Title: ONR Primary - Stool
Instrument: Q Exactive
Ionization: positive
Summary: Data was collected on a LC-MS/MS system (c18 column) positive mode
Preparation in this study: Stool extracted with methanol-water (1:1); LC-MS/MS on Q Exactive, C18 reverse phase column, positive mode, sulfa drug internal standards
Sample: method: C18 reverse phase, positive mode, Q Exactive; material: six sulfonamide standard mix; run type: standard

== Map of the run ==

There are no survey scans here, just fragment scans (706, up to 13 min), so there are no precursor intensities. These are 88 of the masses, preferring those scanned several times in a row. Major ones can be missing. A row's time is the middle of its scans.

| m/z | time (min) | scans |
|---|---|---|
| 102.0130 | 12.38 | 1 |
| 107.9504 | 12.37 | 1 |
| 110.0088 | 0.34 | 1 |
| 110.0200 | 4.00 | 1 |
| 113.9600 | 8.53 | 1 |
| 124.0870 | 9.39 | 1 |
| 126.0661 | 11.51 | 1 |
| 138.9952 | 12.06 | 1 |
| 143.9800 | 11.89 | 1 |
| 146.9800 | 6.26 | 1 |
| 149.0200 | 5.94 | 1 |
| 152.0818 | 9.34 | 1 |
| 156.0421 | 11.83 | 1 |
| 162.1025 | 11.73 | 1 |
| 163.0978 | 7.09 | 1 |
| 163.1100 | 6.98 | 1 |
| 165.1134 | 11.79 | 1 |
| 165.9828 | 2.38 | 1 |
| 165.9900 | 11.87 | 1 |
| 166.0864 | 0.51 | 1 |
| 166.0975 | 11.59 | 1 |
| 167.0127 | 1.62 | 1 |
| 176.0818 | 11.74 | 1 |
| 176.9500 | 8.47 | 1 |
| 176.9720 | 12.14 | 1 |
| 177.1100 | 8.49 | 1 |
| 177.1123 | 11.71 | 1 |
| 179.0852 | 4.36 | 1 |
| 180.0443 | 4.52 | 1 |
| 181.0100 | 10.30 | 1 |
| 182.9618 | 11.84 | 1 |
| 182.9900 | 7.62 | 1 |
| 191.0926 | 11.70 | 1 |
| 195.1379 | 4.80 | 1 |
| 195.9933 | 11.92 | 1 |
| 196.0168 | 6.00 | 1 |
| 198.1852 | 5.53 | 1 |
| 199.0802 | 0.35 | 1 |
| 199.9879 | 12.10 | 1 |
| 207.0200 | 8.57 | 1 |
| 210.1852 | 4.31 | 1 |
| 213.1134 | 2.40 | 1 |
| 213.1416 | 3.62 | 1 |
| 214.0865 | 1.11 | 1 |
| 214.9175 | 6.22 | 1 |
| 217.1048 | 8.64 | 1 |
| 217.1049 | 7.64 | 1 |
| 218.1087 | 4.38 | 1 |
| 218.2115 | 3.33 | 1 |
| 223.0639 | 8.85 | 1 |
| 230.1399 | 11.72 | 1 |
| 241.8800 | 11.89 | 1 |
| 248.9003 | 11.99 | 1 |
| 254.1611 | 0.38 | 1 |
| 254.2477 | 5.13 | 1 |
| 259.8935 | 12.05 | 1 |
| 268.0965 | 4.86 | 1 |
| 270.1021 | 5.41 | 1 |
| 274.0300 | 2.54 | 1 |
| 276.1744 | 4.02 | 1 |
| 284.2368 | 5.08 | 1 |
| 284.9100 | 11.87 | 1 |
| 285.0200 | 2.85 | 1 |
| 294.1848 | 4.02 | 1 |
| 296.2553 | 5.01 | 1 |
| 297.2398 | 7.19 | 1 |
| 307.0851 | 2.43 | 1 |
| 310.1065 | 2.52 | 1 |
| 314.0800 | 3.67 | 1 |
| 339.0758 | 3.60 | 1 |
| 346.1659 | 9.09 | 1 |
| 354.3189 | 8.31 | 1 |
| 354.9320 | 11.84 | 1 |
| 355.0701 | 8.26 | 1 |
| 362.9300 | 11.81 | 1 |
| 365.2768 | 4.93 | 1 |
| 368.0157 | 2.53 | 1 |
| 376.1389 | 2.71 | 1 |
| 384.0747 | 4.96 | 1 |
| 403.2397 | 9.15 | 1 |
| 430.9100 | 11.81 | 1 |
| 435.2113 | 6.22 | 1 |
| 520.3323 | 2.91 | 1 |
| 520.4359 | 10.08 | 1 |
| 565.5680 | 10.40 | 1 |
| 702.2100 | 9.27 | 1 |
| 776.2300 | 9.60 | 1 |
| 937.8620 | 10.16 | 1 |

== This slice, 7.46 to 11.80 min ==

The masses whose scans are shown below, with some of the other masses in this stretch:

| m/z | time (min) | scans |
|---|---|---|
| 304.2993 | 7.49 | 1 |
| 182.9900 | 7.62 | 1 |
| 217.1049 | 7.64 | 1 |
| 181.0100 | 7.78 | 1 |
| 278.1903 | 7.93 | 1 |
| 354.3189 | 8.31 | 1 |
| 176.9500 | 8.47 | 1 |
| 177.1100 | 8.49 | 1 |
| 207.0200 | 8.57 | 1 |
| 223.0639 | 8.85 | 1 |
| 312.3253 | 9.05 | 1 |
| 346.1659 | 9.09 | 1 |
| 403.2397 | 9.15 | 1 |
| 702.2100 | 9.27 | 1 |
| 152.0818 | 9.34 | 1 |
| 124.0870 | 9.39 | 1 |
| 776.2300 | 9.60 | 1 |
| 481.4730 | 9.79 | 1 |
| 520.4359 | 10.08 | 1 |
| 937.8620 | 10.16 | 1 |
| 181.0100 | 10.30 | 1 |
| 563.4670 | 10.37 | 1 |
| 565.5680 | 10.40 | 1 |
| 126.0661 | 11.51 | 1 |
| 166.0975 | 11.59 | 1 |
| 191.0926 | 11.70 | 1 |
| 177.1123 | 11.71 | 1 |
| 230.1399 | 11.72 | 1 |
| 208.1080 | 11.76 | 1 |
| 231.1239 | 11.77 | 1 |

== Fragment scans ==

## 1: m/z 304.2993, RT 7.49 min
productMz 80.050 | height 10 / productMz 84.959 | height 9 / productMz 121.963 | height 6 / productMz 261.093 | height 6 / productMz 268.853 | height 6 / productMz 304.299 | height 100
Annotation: Ion formula C21H38N+; adduct and structure open.

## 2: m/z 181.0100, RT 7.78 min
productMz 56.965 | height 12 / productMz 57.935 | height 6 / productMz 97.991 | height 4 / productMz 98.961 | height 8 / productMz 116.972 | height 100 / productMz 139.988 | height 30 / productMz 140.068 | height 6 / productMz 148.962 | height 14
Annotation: Likely inorganic or metal-containing ion. Confidence 0.80.

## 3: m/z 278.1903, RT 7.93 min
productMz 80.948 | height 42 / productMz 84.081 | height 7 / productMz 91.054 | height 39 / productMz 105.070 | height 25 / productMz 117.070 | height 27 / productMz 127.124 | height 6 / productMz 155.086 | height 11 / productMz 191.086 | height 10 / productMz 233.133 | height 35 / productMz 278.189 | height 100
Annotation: Assigned product ions: 233.133 C18H17+, 117.070 C9H9+, 91.054 C7H7+. Ion formula C20H24N+; adduct and structure open. Confidence 1.00. Likely class: Dibenzocycloheptenes.

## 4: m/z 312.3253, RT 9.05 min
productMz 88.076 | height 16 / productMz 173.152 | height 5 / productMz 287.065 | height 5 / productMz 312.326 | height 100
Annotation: Ion formula C20H42NO+; adduct and structure open. Confidence 0.95.
Ranked candidates for C20H41NO [M+H]+:
  0.14 4-hexadecylmorpholine, CCCCCCCCCCCCCCCCN1CCOCC1
  0.86 something else

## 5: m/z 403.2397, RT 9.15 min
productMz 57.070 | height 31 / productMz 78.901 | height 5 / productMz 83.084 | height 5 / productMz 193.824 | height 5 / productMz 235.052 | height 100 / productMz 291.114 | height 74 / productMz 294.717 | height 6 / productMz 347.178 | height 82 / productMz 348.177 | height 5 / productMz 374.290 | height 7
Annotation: Fragment formulas: 347.178 C20H28O3P+, 291.114 C16H20O3P+, 235.052 C12H12O3P+, 57.070 C4H9+. C24H36O3P+; most likely C24H35O3P as [M+H]+. No structure assigned. Confidence 0.97.
Ranked candidates for C24H35O3P [M+H]+:
  0.12 CC(C)(C)c1ccc(OP(O)Oc2ccc(C(C)(C)C)cc2C(C)(C)C)cc1
  0.09 CC(C)(C)c1ccc(OP(O)Oc2ccccc2C(C)(C)C)c(C(C)(C)C)c1
  0.04 CCCCOP(Oc1ccc(C(C)(C)C)cc1)Oc1ccc(C(C)(C)C)cc1 (in silico)
  0.75 something else

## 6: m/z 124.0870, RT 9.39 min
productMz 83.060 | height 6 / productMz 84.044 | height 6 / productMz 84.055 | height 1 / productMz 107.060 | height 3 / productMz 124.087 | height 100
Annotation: Peaks explained: 107.060 C6H7N2+, 84.055 C3H6N3+, 83.060 C4H7N2+. Ion formula C6H10N3+; adduct and structure open. Confidence 1.00.

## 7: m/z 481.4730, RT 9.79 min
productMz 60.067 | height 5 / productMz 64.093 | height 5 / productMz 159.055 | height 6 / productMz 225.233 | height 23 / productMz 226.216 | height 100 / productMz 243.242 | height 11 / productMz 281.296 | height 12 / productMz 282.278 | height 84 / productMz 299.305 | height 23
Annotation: Assigned product ions: 282.278 C18H36NO+, 226.216 C14H28NO+, 225.233 C14H29N2+. C30H61N2O2+; most likely C30H60N2O2 as [M+H]+. No structure assigned. Confidence 0.95.
Ranked candidates for C30H60N2O2 [M+H]+:
  0.18 CCCCCCCCCCCCCCCC(=O)NCCNC(=O)CCCCCCCCCCC (in silico)
  0.82 something else

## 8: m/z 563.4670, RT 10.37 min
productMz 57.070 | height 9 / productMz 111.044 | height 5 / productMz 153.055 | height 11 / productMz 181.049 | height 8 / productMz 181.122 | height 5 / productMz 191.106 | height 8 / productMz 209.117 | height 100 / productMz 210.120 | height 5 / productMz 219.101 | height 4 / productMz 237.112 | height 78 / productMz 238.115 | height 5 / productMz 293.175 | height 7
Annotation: Fragments: 237.112 C13H17O4+, 209.117 C12H17O3+, 153.055 C8H9O3+. Ion formula C35H63O5+; adduct and structure open. Confidence 0.98.

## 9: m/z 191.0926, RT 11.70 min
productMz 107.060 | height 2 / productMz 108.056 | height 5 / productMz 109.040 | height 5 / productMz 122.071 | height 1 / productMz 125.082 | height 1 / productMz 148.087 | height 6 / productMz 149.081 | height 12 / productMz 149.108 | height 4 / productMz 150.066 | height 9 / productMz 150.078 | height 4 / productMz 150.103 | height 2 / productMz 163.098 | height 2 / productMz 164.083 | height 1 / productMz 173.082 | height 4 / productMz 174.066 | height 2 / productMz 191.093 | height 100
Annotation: Peaks explained: 150.066 C7H8N3O+, 149.081 C7H9N4+, 148.087 C8H10N3+, 108.056 C5H6N3+. Ion formula C9H11N4O+; adduct and structure open. Confidence 1.00.

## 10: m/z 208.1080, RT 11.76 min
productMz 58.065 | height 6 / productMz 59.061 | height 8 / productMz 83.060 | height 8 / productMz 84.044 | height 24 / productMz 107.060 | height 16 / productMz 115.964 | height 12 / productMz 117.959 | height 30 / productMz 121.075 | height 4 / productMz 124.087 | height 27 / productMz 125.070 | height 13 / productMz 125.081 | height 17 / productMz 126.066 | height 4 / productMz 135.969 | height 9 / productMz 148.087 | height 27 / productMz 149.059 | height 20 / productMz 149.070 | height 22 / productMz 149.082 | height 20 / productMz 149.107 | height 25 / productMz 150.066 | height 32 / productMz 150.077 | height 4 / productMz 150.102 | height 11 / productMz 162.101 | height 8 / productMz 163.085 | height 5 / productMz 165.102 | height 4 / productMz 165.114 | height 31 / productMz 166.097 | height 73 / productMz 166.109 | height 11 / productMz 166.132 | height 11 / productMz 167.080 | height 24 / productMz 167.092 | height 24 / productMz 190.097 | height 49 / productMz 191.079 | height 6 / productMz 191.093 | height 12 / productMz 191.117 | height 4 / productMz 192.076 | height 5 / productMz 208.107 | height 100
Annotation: Fragments: 190.097 C10H12N3O+, 166.097 C8H12N3O+. Tentative composition C10H14N3O2+. Confidence 0.73.

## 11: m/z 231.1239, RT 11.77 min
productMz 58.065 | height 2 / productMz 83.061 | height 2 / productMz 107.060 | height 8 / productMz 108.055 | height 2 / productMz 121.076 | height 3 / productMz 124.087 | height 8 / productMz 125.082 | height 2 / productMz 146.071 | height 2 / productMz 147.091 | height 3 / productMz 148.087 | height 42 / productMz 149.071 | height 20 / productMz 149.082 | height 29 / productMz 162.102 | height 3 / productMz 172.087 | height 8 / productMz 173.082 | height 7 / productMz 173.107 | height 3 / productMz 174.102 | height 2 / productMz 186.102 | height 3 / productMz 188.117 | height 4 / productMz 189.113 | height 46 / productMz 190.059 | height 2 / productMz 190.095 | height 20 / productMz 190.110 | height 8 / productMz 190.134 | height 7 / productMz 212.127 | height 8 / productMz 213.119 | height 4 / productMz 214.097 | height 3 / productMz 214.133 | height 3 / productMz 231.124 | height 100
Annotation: Assigned product ions: 189.113 C10H13N4+, 149.082 C7H9N4+, 149.071 C8H9N2O+, 148.087 C8H10N3+. Ion formula C12H15N4O+; adduct and structure open. Confidence 0.99.

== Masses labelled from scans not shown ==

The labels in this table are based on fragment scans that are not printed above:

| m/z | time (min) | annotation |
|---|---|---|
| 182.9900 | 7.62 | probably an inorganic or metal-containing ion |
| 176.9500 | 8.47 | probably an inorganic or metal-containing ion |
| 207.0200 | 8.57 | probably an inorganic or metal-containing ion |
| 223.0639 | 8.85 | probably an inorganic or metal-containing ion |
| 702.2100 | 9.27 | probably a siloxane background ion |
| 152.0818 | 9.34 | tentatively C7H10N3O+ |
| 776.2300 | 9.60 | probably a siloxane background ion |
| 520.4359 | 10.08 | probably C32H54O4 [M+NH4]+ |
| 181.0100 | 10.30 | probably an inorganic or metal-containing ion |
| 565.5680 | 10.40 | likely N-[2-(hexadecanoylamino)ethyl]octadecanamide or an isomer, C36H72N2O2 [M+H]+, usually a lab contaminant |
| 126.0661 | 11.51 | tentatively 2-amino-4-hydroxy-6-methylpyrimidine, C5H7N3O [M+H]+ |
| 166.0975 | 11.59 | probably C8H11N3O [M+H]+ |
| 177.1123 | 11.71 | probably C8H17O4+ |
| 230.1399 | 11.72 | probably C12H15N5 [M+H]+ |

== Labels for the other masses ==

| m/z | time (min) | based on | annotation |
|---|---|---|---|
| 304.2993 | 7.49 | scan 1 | probably C21H38N+ |
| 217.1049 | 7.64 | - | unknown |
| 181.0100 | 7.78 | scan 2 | probably an inorganic or metal-containing ion |
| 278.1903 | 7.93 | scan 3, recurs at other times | C20H24N+ (perhaps background, or a peak's tail) |
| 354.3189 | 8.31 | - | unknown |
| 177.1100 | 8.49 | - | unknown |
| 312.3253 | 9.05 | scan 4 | C20H42NO+ |
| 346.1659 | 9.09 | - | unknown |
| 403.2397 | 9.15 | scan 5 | probably C24H35O3P [M+H]+ |
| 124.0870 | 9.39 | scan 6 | C6H10N3+ |
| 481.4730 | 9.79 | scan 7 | probably C30H60N2O2 [M+H]+ |
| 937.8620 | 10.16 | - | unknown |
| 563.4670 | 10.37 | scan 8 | C35H63O5+ |
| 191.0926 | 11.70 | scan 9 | C9H11N4O+ |
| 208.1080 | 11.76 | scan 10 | tentatively C10H14N3O2+ |
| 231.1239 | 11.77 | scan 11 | C12H15N4O+ |